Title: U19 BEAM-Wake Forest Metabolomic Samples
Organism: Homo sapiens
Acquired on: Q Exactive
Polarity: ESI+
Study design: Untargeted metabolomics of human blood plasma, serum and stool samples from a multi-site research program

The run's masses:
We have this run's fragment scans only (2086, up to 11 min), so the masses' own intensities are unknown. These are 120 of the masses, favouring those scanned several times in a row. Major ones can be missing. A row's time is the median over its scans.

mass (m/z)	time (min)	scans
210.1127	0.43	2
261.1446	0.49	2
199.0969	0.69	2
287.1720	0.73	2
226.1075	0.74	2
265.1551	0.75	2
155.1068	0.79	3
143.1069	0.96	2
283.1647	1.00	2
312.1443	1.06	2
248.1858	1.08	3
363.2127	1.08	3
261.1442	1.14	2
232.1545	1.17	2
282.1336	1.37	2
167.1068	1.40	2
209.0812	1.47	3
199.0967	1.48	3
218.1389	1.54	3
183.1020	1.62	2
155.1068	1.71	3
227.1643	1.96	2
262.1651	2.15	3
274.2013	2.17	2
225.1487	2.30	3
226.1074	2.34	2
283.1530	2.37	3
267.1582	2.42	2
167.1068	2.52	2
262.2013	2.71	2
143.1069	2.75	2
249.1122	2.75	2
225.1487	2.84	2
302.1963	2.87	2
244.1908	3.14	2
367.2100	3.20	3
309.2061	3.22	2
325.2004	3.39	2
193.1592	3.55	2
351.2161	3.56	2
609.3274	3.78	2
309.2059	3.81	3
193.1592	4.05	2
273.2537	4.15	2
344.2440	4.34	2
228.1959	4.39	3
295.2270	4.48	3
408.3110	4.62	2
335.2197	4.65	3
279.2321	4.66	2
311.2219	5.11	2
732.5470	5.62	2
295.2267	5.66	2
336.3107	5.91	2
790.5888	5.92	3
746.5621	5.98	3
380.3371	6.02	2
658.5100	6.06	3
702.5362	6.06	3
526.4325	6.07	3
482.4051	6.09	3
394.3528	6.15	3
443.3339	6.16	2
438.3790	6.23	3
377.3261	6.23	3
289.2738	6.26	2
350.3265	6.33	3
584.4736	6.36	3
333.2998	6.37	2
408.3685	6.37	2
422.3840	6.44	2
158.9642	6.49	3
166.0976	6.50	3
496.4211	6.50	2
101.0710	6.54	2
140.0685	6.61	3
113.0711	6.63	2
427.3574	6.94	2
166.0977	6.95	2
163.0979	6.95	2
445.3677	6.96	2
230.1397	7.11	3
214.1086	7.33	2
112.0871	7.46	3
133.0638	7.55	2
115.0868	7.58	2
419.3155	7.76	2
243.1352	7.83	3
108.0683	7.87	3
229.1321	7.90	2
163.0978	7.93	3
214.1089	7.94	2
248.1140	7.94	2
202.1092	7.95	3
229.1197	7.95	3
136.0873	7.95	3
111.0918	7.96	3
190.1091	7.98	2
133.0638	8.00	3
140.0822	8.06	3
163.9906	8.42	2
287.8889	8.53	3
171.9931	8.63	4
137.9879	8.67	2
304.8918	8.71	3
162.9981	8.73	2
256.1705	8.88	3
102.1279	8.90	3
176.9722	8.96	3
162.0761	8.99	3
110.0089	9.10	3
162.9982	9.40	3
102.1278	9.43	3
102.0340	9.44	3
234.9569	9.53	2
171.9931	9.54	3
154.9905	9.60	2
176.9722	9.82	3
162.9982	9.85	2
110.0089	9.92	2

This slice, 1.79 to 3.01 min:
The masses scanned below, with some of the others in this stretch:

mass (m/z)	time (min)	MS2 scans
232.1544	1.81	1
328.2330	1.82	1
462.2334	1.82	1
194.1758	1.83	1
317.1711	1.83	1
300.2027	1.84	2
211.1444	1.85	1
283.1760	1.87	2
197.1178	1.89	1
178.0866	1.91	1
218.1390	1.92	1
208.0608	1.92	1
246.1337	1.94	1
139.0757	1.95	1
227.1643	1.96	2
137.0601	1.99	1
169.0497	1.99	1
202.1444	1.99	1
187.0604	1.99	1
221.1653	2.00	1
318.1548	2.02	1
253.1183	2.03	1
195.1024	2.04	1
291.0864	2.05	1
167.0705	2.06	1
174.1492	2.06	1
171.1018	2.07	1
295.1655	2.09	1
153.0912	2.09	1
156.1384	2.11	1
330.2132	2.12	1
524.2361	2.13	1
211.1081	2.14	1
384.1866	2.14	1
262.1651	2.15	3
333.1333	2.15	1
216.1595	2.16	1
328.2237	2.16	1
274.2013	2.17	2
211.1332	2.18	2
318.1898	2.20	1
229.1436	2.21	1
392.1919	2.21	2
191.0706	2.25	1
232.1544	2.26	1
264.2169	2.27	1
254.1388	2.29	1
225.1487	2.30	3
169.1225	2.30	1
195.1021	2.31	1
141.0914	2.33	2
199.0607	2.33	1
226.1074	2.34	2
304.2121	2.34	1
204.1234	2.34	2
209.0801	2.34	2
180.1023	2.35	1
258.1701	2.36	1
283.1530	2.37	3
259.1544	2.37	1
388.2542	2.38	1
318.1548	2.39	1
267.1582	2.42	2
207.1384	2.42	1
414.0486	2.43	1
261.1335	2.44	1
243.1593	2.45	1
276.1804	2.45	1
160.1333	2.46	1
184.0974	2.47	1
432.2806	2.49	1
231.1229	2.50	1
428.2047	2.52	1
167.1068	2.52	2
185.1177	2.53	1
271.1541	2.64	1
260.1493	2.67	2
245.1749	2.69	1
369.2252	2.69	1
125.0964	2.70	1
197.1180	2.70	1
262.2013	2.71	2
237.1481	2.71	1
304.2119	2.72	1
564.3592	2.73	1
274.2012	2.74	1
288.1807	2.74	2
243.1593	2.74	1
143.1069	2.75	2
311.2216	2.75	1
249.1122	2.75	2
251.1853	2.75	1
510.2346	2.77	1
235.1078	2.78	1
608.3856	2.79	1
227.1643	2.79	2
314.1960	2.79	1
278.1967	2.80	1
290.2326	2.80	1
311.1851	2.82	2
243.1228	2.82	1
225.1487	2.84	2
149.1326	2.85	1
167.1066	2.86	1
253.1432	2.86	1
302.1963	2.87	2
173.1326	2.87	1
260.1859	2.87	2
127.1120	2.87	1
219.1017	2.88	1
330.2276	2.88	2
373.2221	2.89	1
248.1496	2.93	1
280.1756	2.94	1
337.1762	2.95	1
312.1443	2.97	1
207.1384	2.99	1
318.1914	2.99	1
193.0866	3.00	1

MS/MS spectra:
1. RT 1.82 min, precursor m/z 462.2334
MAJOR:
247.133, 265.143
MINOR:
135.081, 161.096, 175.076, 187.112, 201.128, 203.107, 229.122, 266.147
Ion formula C21H36NO10+; adduct and structure open. Class: Prenol lipids.
Peak assignments: 135.081: C9H11O+ | 161.096: C11H13O+ | 175.076: C11H11O2+ | 187.112: C13H15O+ | 201.128: C14H17O+ | 203.107: C13H15O2+ | 229.122: C15H17O2+ | 247.133: C15H19O3+ | 265.143: C15H21O4+ (C6H15NO6 lost)

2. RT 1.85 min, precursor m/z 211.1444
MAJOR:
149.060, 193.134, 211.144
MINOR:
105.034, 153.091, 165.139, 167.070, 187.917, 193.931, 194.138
Ion formula C11H19N2O2+; adduct and structure open.
Peak assignments: 105.034: C7H5O+ | 153.091: C9H13O2+ (C2H6N2 lost) | 165.139: C10H17N2+ (CH2O2 lost) | 193.134: C11H17N2O+ (H2O lost) | 211.144: C11H19N2O2+ (precursor)

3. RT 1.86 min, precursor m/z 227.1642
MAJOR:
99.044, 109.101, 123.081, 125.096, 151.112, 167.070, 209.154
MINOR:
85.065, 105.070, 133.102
Ion formula C13H23O3+; adduct and structure open.
Peak assignments: 85.065: C5H9O+ (C8H14O2 lost) | 99.044: C5H7O2+ (C8H16O lost) | 105.070: C8H9+ | 109.101: C8H13+ (C5H10O3 lost) | 123.081: C8H11O+ (C5H12O2 lost) | 125.096: C8H13O+ (C5H10O2 lost) | 133.102: C10H13+ | 151.112: C10H15O+ (C3H8O2 lost) | 209.154: C13H21O2+ (H2O lost)

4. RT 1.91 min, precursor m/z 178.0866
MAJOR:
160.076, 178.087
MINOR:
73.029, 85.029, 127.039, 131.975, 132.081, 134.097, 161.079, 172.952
Tentative composition C10H12NO2+.
Peak assignments: 73.029: C3H5O2+ (C7H7N lost) | 85.029: C4H5O2+ (C6H7N lost) | 132.081: C9H10N+ (CH2O2 lost) | 134.097: C9H12N+ (CO2 lost) | 160.076: C10H10NO+ (H2O lost) | 178.087: C10H12NO2+ (precursor)

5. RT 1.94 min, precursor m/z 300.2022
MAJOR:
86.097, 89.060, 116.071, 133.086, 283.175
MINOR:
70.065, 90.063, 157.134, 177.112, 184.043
Ion formula C12H30NO7+; adduct and structure open. Class: Organooxygen compounds.
Peak assignments: 89.060: C4H9O2+ | 133.086: C6H13O3+ | 283.175: C12H27O7+ (NH3 lost)

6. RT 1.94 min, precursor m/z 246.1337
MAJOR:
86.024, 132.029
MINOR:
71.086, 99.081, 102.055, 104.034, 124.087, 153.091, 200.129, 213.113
C11H20NO5+; most likely C11H19NO5 as [M+H]+. No structure assigned. Class: Carboxylic acids and derivatives.
Possible structures for C11H19NO5 [M+H]+ (probability): 0.21 CCCCCC(=O)CC(NCC(=O)O)C(=O)O (in silico) | 0.79 none of these
Peak assignments: 71.086: C5H11+ (C6H9NO5 lost) | 86.024: C3H4NO2+ (C8H16O3 lost) | 99.081: C6H11O+ (C5H9NO4 lost) | 102.055: C4H8NO2+ (C7H12O3 lost) | 104.034: C3H6NO3+ (C8H14O2 lost) | 132.029: C4H6NO4+ (C7H14O lost) | 153.091: C9H13O2+ (C2H7NO3 lost) | 200.129: C10H18NO3+ (CH2O2 lost)

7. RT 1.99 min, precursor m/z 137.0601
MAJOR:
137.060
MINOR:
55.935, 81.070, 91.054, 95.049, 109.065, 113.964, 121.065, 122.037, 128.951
Ion formula C8H9O2+; adduct and structure open.
Peak assignments: 81.070: C6H9+ (C2O2 lost) | 91.054: C7H7+ (CH2O2 lost) | 95.049: C6H7O+ (C2H2O lost) | 109.065: C7H9O+ (CO lost) | 122.037: C7H6O2+• | 137.060: C8H9O2+ (precursor)

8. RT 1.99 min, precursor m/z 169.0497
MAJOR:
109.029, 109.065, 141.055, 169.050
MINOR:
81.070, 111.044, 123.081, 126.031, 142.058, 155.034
C8H9O4+; most likely C8H8O4 as [M+H]+. No structure assigned.
Possible structures for C8H8O4 [M+H]+ (probability): 0.18 2,6-Dimethoxyquinone, COC1=CC(=O)C=C(OC)C1=O | 0.14 2,5-Dimethoxy-1,4-benzoquinone, COC1=CC(=O)C(OC)=CC1=O | 0.05 4,5-dimethoxycyclohexa-3,5-diene-1,2-dione, COC1=CC(=O)C(=O)C=C1OC | 0.04 3,5-dimethoxycyclohexa-3,5-diene-1,2-dione, COC1=CC(=O)C(=O)C(OC)=C1 | 0.59 none of these
Peak assignments: 81.070: C6H9+ (C2O4 lost) | 109.029: C6H5O2+ (C2H4O2 lost) | 111.044: C6H7O2+ (C2H2O2 lost) | 126.031: C6H6O3+• | 141.055: C7H9O3+ (CO lost) | 155.034: C7H7O4+ (CH2 lost) | 169.050: C8H9O4+ (precursor)

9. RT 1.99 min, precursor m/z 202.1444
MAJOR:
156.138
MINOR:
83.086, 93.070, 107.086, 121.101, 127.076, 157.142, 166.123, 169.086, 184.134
Ion formula C10H20NO3+; adduct and structure open.
Peak assignments: 83.086: C6H11+ (C4H9NO3 lost) | 93.070: C7H9+ | 107.086: C8H11+ | 121.101: C9H13+ | 127.076: C7H11O2+ (C3H9NO lost) | 156.138: C9H18NO+ (CH2O2 lost) | 166.123: C10H16NO+ (2 H2O lost) | 184.134: C10H18NO2+ (H2O lost)

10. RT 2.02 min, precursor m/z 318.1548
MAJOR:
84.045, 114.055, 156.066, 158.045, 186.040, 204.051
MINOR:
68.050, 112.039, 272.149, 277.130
C14H24NO7+; most likely C14H23NO7 as [M+H]+. No structure assigned. Class: Carboxylic acids and derivatives.
Peak assignments: 68.050: C4H6N+ | 84.045: C4H6NO+ | 112.039: C5H6NO2+ | 114.055: C5H8NO2+ | 156.066: C7H10NO3+ (C7H14O4 lost) | 158.045: C6H8NO4+ (C8H16O3 lost) | 186.040: C7H8NO5+ (C7H16O2 lost) | 204.051: C7H10NO6+ (C7H14O lost) | 272.149: C13H22NO5+ (CH2O2 lost)

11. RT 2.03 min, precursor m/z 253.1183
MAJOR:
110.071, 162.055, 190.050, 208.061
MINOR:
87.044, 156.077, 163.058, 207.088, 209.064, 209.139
Ion formula C12H17N2O4+; adduct and structure open.
Peak assignments: 87.044: C4H7O2+ (C8H10N2O2 lost) | 162.055: C9H8NO2+ (C3H9NO2 lost) | 190.050: C10H8NO3+ | 208.061: C10H10NO4+ (C2H7N lost)

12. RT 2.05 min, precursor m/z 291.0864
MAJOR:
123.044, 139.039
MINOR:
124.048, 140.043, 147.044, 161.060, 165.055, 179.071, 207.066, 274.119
epicatechin, C15H14O6, [M+H]+, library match (level 2). SMILES c1(O)cc(O)c2c(c1)OC(c1ccc(O)c(O)c1)C(O)C2 The spectrum does not separate it from 3`,4,4`,5,7-Pentahydroxyflavan (Oc1cc(O)c2c(c1)OC(c1ccc(O)c(O)c1)CC2O). Compound class: Flavonoids.
Peak assignments: 123.044: C7H7O2+ (C8H8O4 lost) | 139.039: C7H7O3+ (C8H8O3 lost) | 147.044: C9H7O2+ (C6H8O4 lost) | 161.060: C10H9O2+ (C5H6O4 lost) | 165.055: C9H9O3+ (C6H6O3 lost) | 179.071: C10H11O3+ (C5H4O3 lost) | 207.066: C11H11O4+ (C4H4O2 lost)

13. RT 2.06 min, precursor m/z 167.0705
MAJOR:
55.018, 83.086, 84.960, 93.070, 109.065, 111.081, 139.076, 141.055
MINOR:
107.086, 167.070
Ion formula C9H11O3+; adduct and structure open.
Peak assignments: 55.018: C3H3O+ (C6H8O2 lost) | 83.086: C6H11+ (C3O3 lost) | 93.070: C7H9+ (C2H2O3 lost) | 109.065: C7H9O+ (C2H2O2 lost) | 111.081: C7H11O+ (C2O2 lost) | 139.076: C8H11O2+ (CO lost) | 141.055: C7H9O3+ (C2H2 lost) | 167.070: C9H11O3+ (precursor)

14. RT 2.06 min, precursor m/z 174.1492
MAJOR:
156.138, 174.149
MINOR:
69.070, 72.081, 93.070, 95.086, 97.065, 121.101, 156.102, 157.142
[M+H]+ of C9H19NO2; best candidate, uncertain: 9-aminononanoic acid, NCCCCCCCCC(=O)O.
Possible structures for C9H19NO2 [M+H]+ (probability): 0.66 9-aminononanoic acid, NCCCCCCCCC(=O)O | 0.34 none of these
Peak assignments: 69.070: C5H9+ (C4H11NO2 lost) | 72.081: C4H10N+ (C5H10O2 lost) | 93.070: C7H9+ | 95.086: C7H11+ | 97.065: C6H9O+ | 121.101: C9H13+ (2 H2O + NH3 lost) | 156.138: C9H18NO+ (H2O lost) | 174.149: C9H20NO2+ (precursor)

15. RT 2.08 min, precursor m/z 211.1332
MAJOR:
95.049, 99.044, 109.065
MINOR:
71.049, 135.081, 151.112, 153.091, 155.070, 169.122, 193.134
Ion formula C12H19O3+; adduct and structure open. May be an in-source fragment.
Peak assignments: 71.049: C4H7O+ (C8H12O2 lost) | 95.049: C6H7O+ (C6H12O2 lost) | 99.044: C5H7O2+ (C7H12O lost) | 109.065: C7H9O+ (C5H10O2 lost) | 135.081: C9H11O+ (C3H8O2 lost) | 151.112: C10H15O+ (C2H4O2 lost) | 153.091: C9H13O2+ (C3H6O lost) | 155.070: C8H11O3+ (C4H8 lost) | 169.122: C10H17O2+ (C2H2O lost)

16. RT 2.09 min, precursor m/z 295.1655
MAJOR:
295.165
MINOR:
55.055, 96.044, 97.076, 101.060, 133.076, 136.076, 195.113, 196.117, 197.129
Ion formula C15H23N2O4+; adduct and structure open.
Peak assignments: 55.055: C4H7+ | 96.044: C5H6NO+ (C10H17NO3 lost) | 97.076: C5H9N2+ (C10H14O4 lost) | 101.060: C5H9O2+ (C10H14N2O2 lost) | 133.076: C8H9N2+ (C7H14O4 lost) | 136.076: C8H10NO+ (C7H13NO3 lost) | 195.113: C10H15N2O2+ (C5H8O2 lost) | 197.129: C10H17N2O2+ (C5H6O2 lost) | 295.165: C15H23N2O4+ (precursor)

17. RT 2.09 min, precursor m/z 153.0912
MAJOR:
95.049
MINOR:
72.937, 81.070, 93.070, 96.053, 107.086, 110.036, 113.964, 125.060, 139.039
Ion formula C9H13O2+; adduct and structure open.
Peak assignments: 81.070: C6H9+ (C3H4O2 lost) | 93.070: C7H9+ (C2H4O2 lost) | 95.049: C6H7O+ (C3H6O lost) | 125.060: C7H9O2+ (C2H4 lost)

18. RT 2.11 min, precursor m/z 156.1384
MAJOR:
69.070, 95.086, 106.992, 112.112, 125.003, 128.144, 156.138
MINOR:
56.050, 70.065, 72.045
Appears at about the same time as scan 14, and the two masses fit one molecule, C9H19NO2, as [M+H]+ there and [M+H-H2O]+ here. So this ion is probably C9H18NO+.
Peak assignments: 56.050: C3H6N+ (C6H12O lost) | 69.070: C5H9+ (C4H9NO lost) | 70.065: C4H8N+ (C5H10O lost) | 72.045: C3H6NO+ (C6H12 lost) | 95.086: C7H11+ (C2H7NO lost) | 112.112: C7H14N+ (C2H4O lost) | 128.144: C8H18N+ (CO lost) | 156.138: C9H18NO+ (precursor)

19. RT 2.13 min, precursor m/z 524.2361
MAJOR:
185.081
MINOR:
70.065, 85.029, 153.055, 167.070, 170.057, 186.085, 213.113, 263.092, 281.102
C22H38NO13+; most likely C22H34O13 as [M+NH4]+. No structure assigned.
Peak assignments: 85.029: C4H5O2+ | 153.055: C8H9O3+ | 167.070: C9H11O3+ | 185.081: C9H13O4+ | 213.113: C11H17O4+ | 263.092: C14H15O5+ | 281.102: C14H17O6+

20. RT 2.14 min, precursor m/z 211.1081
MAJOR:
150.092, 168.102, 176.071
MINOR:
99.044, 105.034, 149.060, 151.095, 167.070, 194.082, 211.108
C10H15N2O3+; most likely C10H14N2O3 as [M+H]+. No structure assigned.
Peak assignments: 99.044: C5H7O2+ (C5H8N2O lost) | 105.034: C7H5O+ (C3H10N2O2 lost) | 149.060: C9H9O2+ (CH6N2O lost) | 150.092: C9H12NO+ (CH3NO2 lost) | 167.070: C9H11O3+ (CH4N2 lost) | 168.102: C9H14NO2+ (HNCO lost) | 176.071: C10H10NO2+ (H2O + NH3 lost) | 194.082: C10H12NO3+ (NH3 lost) | 211.108: C10H15N2O3+ (precursor)

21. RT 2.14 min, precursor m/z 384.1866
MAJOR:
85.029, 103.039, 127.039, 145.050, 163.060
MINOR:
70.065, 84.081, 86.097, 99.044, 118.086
C15H30NO10+; most likely C15H26O10 as [M+NH4]+. No structure assigned. Class: Saccharolipids.
Possible structures for C15H26O10 [M+NH4]+ (probability): 0.22 CC(C)OC1OC(COC(=O)CC(C)(O)CC(=O)O)C(O)C(O)C1O | 0.13 CC(C)OC1OC(CO)C(OC(=O)CC(C)(O)CC(=O)O)C(O)C1O | 0.65 none of these
Peak assignments: 85.029: C4H5O2+ | 99.044: C5H7O2+ | 103.039: C4H7O3+ | 127.039: C6H7O3+ | 145.050: C6H9O4+ | 163.060: C6H11O5+

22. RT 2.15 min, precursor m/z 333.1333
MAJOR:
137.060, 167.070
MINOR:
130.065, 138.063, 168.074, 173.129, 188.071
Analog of Epiafzelechin Trimethyl Ether (COc1ccc(C2Oc3cc(OC)cc(OC)c3CC2O)cc1); mass difference +15.9949, +O. 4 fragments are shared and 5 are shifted. Formula C18H20O6, [M+H]+. The formula is firmer than the structure.
Peak assignments: 137.060: C8H9O2+ (C10H12O4 lost) | 167.070: C9H11O3+ (C9H10O3 lost)

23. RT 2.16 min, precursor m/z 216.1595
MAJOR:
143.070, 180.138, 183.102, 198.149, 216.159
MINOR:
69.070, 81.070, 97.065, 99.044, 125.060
C11H22NO3+; most likely C11H21NO3 as [M+H]+. No structure assigned.
Peak assignments: 69.070: C5H9+ (C6H13NO3 lost) | 81.070: C6H9+ (C5H13NO3 lost) | 97.065: C6H9O+ (C5H13NO2 lost) | 99.044: C5H7O2+ (C6H15NO lost) | 143.070: C7H11O3+ (C4H11N lost) | 180.138: C11H18NO+ (2 H2O lost) | 198.149: C11H20NO2+ (H2O lost) | 216.159: C11H22NO3+ (precursor)

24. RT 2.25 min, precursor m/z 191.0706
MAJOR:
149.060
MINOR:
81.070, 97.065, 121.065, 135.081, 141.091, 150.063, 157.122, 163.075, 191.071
Ion formula C11H11O3+; adduct and structure open. May be an in-source fragment.
Peak assignments: 121.065: C8H9O+ (C3H2O2 lost) | 135.081: C9H11O+ (C2O2 lost) | 149.060: C9H9O2+ (C2H2O lost) | 163.075: C10H11O2+ (CO lost) | 191.071: C11H11O3+ (precursor)

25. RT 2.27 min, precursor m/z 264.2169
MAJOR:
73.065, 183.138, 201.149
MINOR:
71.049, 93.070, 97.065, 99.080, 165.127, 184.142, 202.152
C13H30NO4+; most likely C13H26O4 as [M+NH4]+. No structure assigned.
Peak assignments: 71.049: C4H7O+ | 73.065: C4H9O+ (C9H21NO3 lost) | 93.070: C7H9+ | 97.065: C6H9O+ | 99.080: C6H11O+ | 165.127: C11H17O+ | 183.138: C11H19O2+ | 201.149: C11H21O3+

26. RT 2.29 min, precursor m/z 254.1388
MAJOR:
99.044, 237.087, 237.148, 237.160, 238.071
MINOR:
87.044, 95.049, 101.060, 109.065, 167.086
Tentative composition C13H20NO4+.

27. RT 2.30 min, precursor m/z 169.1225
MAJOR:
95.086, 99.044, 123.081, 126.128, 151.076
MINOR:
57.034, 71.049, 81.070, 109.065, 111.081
Mass differences fit C2H6O to 123.081. Small ions: 123.081 C8H11O+, 111.081 C7H11O+, 109.065 C7H9O+, 99.044 C5H7O2+, 95.086 C7H11+, 81.070 C6H9+, 71.049 C4H7O+, 57.034 C3H5O+.

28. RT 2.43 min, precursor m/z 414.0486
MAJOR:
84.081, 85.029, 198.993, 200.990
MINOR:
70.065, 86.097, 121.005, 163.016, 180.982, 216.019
Ion formula C12H23Cl3NO8+; adduct and structure open. Class: Organooxygen compounds.
Peak assignments: 85.029: C4H5O2+ | 121.005: C4H6ClO2+ | 163.016: C6H8ClO3+ | 180.982: C6H7Cl2O2+ | 198.993: C6H9Cl2O3+ | 216.019: C6H12Cl2NO3+ (C6H11ClO5 lost)

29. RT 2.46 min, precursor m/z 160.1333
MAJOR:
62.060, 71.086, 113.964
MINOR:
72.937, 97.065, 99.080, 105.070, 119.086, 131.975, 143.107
Ion formula C8H18NO2+; adduct and structure open. Some main peaks are unassigned, so the spectrum may be mixed.

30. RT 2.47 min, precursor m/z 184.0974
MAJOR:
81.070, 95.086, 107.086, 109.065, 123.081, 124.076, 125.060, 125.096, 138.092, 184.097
Ion formula C9H14NO3+; adduct and structure open.
Peak assignments: 81.070: C6H9+ (C3H5NO3 lost) | 95.086: C7H11+ (C2H3NO3 lost) | 107.086: C8H11+ (CH3NO3 lost) | 109.065: C7H9O+ (C2H5NO2 lost) | 123.081: C8H11O+ (CH3NO2 lost) | 124.076: C7H10NO+ (C2H4O2 lost) | 125.060: C7H9O2+ (C2H5NO lost) | 125.096: C8H13O+ (CHNO2 lost) | 138.092: C8H12NO+ (CH2O2 lost) | 184.097: C9H14NO3+ (precursor)

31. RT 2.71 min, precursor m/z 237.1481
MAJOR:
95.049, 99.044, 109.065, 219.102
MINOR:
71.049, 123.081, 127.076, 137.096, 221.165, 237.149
Ion formula C14H21O3+; adduct and structure open.
Possible structures for C14H20O3 [M+H]+ (probability): 0.17 CC(=O)C=C(C)C12OOC(C=C1C)CC2(C)C | 0.83 none of these
Peak assignments: 71.049: C4H7O+ (C10H14O2 lost) | 95.049: C6H7O+ (C8H14O2 lost) | 99.044: C5H7O2+ (C9H14O lost) | 109.065: C7H9O+ (C7H12O2 lost) | 123.081: C8H11O+ (C6H10O2 lost) | 127.076: C7H11O2+ (C7H10O lost) | 137.096: C9H13O+ (C5H8O2 lost) | 237.149: C14H21O3+ (precursor)

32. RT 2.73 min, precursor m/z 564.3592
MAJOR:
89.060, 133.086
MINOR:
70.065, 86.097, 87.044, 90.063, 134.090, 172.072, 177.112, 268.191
Ion formula C24H54NO13+; adduct and structure open. Class: Organooxygen compounds.
Peak assignments: 87.044: C4H7O2+ | 89.060: C4H9O2+ | 133.086: C6H13O3+ | 177.112: C8H17O4+

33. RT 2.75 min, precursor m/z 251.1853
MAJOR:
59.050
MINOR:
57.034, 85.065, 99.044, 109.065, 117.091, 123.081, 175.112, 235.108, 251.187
C12H27O5+; most likely C12H26O5 as [M+H]+. No structure assigned. Class: Organooxygen compounds.
Possible structures for C12H26O5 [M+H]+ (probability): 0.48 Tetrapropylene glycol, CC(O)COC(C)COC(C)COC(C)CO | 0.05 CC(O)COCC(C)OC(C)COCC(C)O | 0.04 1-[2-[2-(2-hydroxypropoxy)propoxy]propoxy]propan-2-ol, CC(O)COCC(C)OCC(C)OCC(C)O | 0.04 CC(O)COC(C)COCC(C)OCC(C)O | 0.39 none of these
Peak assignments: 57.034: C3H5O+ | 59.050: C3H7O+ (C9H20O4 lost) | 99.044: C5H7O2+ | 117.091: C6H13O2+ (C6H14O3 lost) | 251.187: C12H27O5+ (precursor)

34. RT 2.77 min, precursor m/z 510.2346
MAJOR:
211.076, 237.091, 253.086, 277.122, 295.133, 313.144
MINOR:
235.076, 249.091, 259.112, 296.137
C25H36NO10+; most likely C25H32O10 as [M+NH4]+. No structure assigned.
Peak assignments: 211.076: C14H11O2+ | 235.076: C16H11O2+ | 237.091: C16H13O2+ | 249.091: C17H13O2+ | 253.086: C16H13O3+ | 259.112: C19H15O+ | 277.122: C19H17O2+ | 313.144: C19H21O4+ (C6H15NO6 lost)

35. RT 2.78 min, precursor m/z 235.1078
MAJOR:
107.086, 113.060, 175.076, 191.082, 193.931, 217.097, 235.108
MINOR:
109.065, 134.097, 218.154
C12H15N2O3+; most likely C12H14N2O3 as [M+H]+. No structure assigned.
Peak assignments: 107.086: C8H11+ (C4H4N2O3 lost) | 109.065: C7H9O+ (C5H6N2O2 lost) | 113.060: C6H9O2+ (C6H6N2O lost) | 134.097: C9H12N+ (C3H3NO3 lost) | 175.076: C11H11O2+ (CH4N2O lost) | 191.082: C10H11N2O2+ (C2H4O lost) | 217.097: C12H13N2O2+ (H2O lost) | 235.108: C12H15N2O3+ (precursor)

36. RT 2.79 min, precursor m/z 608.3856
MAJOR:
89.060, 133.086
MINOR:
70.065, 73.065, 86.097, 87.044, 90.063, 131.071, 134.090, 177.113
Ion formula C26H58NO14+; adduct and structure open. Class: Organooxygen compounds.
Peak assignments: 87.044: C4H7O2+ | 89.060: C4H9O2+ | 131.071: C6H11O3+ | 133.086: C6H13O3+ | 177.113: C8H17O4+

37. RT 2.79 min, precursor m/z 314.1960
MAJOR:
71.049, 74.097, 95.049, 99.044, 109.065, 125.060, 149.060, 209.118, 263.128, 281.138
Tentative composition C16H28NO5+.
Peak assignments: 71.049: C4H7O+ | 95.049: C6H7O+ | 99.044: C5H7O2+ | 109.065: C7H9O+ | 125.060: C7H9O2+ (C9H19NO3 lost) | 149.060: C9H9O2+ | 209.118: C12H17O3+ (C4H11NO2 lost)

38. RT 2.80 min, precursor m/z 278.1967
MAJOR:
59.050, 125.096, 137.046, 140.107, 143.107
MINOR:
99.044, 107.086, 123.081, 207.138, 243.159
Ion formula C13H28NO5+; adduct and structure open.
Peak assignments: 59.050: C3H7O+ | 99.044: C5H7O2+ | 107.086: C8H11+ | 123.081: C8H11O+ | 125.096: C8H13O+ | 143.107: C8H15O2+ (C5H13NO3 lost) | 207.138: C13H19O2+ | 243.159: C13H23O4+ (H2O + NH3 lost)

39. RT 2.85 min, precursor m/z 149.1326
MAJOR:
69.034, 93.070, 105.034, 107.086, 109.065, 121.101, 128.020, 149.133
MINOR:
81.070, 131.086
Ion formula C11H17+; adduct and structure open.
Peak assignments: 81.070: C6H9+ (C5H8 lost) | 93.070: C7H9+ (C4H8 lost) | 107.086: C8H11+ (C3H6 lost) | 121.101: C9H13+ (C2H4 lost) | 149.133: C11H17+ (precursor)

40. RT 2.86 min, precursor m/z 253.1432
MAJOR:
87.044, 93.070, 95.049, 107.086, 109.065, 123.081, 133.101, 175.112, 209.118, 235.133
Ion formula C14H21O4+; adduct and structure open.
Peak assignments: 87.044: C4H7O2+ (C10H14O2 lost) | 93.070: C7H9+ (C7H12O4 lost) | 95.049: C6H7O+ (C8H14O3 lost) | 107.086: C8H11+ (C6H10O4 lost) | 109.065: C7H9O+ (C7H12O3 lost) | 123.081: C8H11O+ (C6H10O3 lost) | 133.101: C10H13+ (C4H8O4 lost) | 175.112: C12H15O+ (C2H6O3 lost) | 209.118: C12H17O3+ (C2H4O lost) | 235.133: C14H19O3+ (H2O lost)

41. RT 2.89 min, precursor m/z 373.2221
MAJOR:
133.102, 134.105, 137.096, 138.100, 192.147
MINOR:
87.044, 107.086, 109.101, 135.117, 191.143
C19H33O7+; most likely C19H32O7 as [M+H]+. No structure assigned.
Peak assignments: 87.044: C4H7O2+ | 107.086: C8H11+ | 109.101: C8H13+ | 133.102: C10H13+ | 135.117: C10H15+ | 137.096: C9H13O+ | 191.143: C13H19O+ (C6H14O6 lost)

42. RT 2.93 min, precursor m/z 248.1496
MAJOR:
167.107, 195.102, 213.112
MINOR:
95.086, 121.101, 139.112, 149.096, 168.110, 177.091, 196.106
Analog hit: 4-Oxododecanedioic acid | O=C(O)CCCCCCCC(=O)CCC(=O)O | [M+NH4]+ | delta -14.0157 | -CH2. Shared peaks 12, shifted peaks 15. Ion C11H22NO5+, neutral C11H18O5. The link is tentative.
Peak assignments: 95.086: C7H11+ (C4H11NO5 lost) | 121.101: C9H13+ | 139.112: C9H15O+ (C2H7NO4 lost) | 149.096: C10H13O+ | 167.107: C10H15O2+ | 177.091: C11H13O2+ | 195.102: C11H15O3+ (2 H2O + NH3 lost) | 213.112: C11H17O4+ (H2O + NH3 lost)

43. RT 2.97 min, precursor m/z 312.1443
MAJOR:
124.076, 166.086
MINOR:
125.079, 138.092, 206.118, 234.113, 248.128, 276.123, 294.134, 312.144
Ion formula C15H22NO6+; adduct and structure open.
Peak assignments: 124.076: C7H10NO+ (C8H12O5 lost) | 138.092: C8H12NO+ (C7H10O5 lost) | 166.086: C9H12NO2+ (C6H10O4 lost) | 206.118: C12H16NO2+ (C3H6O4 lost) | 234.113: C13H16NO3+ (C2H6O3 lost) | 248.128: C14H18NO3+ (CH2O2 + H2O lost) | 276.123: C15H18NO4+ (2 H2O lost) | 294.134: C15H20NO5+ (H2O lost) | 312.144: C15H22NO6+ (precursor)

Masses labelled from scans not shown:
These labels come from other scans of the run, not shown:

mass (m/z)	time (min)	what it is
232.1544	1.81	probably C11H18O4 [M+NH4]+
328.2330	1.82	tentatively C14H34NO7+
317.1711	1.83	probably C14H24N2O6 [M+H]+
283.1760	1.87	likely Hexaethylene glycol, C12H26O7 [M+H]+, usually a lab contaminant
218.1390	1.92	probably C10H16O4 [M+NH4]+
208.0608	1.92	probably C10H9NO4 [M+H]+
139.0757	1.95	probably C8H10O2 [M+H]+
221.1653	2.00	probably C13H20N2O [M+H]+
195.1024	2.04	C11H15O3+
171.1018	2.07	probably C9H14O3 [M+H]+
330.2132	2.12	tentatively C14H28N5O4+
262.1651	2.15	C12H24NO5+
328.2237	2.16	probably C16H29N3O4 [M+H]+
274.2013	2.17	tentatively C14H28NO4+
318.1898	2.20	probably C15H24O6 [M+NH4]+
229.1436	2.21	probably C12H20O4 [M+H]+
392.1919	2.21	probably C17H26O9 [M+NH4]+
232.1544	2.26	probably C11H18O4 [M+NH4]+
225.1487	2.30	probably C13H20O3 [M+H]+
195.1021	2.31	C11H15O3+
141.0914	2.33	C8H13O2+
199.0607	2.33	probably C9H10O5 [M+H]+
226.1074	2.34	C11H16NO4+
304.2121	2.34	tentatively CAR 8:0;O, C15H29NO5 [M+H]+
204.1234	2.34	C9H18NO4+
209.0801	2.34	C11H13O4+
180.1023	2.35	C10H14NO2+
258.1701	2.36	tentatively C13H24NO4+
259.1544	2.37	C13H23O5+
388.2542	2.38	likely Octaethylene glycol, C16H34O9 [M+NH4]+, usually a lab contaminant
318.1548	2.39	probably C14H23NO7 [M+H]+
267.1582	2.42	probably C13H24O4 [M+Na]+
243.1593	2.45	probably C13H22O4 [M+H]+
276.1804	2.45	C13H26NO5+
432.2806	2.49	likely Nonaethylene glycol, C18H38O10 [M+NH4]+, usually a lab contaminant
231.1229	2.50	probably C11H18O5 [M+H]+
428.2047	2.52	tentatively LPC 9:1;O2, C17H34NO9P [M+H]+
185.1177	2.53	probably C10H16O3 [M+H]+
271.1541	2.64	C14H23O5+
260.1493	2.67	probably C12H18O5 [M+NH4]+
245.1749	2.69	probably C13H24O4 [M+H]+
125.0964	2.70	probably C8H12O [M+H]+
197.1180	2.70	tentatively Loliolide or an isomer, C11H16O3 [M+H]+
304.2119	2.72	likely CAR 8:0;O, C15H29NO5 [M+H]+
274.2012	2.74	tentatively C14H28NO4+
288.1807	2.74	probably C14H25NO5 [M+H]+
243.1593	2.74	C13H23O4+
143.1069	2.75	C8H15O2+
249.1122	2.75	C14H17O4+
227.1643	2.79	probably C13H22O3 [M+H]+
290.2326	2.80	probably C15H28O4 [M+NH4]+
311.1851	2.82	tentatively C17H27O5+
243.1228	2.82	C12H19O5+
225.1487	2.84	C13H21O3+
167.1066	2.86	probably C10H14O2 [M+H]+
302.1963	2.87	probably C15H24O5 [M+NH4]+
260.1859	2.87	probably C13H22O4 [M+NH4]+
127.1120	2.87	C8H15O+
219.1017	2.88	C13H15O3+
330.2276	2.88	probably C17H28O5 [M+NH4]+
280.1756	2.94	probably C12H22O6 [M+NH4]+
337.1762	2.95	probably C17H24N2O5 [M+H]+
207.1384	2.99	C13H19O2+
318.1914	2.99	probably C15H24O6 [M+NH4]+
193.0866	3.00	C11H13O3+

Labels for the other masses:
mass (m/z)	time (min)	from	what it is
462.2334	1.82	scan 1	C21H36NO10+
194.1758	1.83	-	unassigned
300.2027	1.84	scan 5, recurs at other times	C12H30NO7+ (perhaps background, or a peak's tail)
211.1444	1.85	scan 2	C11H19N2O2+
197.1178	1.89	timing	probably [M+H-H2O]+ of the molecule that gives 232.1544 (C11H18O4)
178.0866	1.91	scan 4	tentatively C10H12NO2+
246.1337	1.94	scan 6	probably C11H19NO5 [M+H]+
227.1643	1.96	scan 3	C13H23O3+
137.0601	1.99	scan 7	C8H9O2+
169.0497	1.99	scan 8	probably C8H8O4 [M+H]+
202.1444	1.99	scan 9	C10H20NO3+
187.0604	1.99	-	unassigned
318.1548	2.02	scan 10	probably C14H23NO7 [M+H]+
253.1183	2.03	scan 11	C12H17N2O4+
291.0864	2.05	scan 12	putatively epicatechin or an isomer, C15H14O6 [M+H]+
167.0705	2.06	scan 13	C9H11O3+
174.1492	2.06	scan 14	tentatively 9-aminononanoic acid, C9H19NO2 [M+H]+
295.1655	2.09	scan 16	C15H23N2O4+
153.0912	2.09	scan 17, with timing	probably [M+H-H2O]+ of the molecule that gives 171.1018 (C9H14O3)
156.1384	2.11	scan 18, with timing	probably [M+H-H2O]+ of the molecule that gives 174.1492 (tentatively 9-aminononanoic acid)
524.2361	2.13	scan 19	probably C22H34O13 [M+NH4]+
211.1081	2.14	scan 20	probably C10H14N2O3 [M+H]+
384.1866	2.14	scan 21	probably C15H26O10 [M+NH4]+
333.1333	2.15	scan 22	probably C18H20O6 [M+H]+
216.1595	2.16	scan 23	probably C11H21NO3 [M+H]+
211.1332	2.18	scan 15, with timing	probably [M+H-H2O]+ of the molecule that gives 229.1436 (C12H20O4)
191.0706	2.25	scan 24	C11H11O3+
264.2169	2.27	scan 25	probably C13H26O4 [M+NH4]+
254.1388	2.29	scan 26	tentatively C13H20NO4+
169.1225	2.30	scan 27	unassigned
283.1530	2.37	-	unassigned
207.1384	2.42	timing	probably [M+H-2H2O]+ of the molecule that gives 243.1593 (C13H22O4)
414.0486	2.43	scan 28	C12H23Cl3NO8+
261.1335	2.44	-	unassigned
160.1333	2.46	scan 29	probably C8H18NO2+ (the spectrum may be mixed)
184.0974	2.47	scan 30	C9H14NO3+
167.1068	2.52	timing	probably [M+H-H2O]+ of the molecule that gives 185.1177 (C10H16O3)
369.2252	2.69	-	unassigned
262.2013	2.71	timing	probably [M+NH4]+ of the molecule that gives 245.1749 (C13H24O4)
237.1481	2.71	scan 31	C14H21O3+
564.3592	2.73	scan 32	C24H54NO13+
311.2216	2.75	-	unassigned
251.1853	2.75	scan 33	probably C12H26O5 [M+H]+
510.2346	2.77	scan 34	probably C25H32O10 [M+NH4]+
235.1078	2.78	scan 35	probably C12H14N2O3 [M+H]+
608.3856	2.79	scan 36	C26H58NO14+
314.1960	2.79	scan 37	tentatively C16H28NO5+
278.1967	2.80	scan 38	C13H28NO5+
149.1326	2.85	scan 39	C11H17+
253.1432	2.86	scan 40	C14H21O4+
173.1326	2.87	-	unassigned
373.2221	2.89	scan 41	probably C19H32O7 [M+H]+
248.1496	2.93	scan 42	probably C11H18O5 [M+NH4]+
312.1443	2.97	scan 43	C15H22NO6+

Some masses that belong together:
- At 1.81 min, 2 masses probably come from one molecule, C11H18O4: 232.1544 [M+NH4]+ and 197.1178 [M+H-H2O]+.
- At 2.06 min, 2 masses probably come from one molecule, tentatively 9-aminononanoic acid (C9H19NO2): 174.1492 [M+H]+ and 156.1384 [M+H-H2O]+.
- At 2.07 min, 2 masses probably come from one molecule, C9H14O3: 171.1018 [M+H]+ and 153.0912 [M+H-H2O]+.
- At 2.21 min, 2 masses probably come from one molecule, C12H20O4: 229.1436 [M+H]+ and 211.1332 [M+H-H2O]+.
- At 2.45 min, 2 masses probably come from one molecule, C13H22O4: 243.1593 [M+H]+ and 207.1384 [M+H-2H2O]+.
- At 2.53 min, 2 masses probably come from one molecule, C10H16O3: 185.1177 [M+H]+ and 167.1068 [M+H-H2O]+.
- At 2.69 min, 2 masses probably come from one molecule, C13H24O4: 245.1749 [M+H]+ and 262.2013 [M+NH4]+.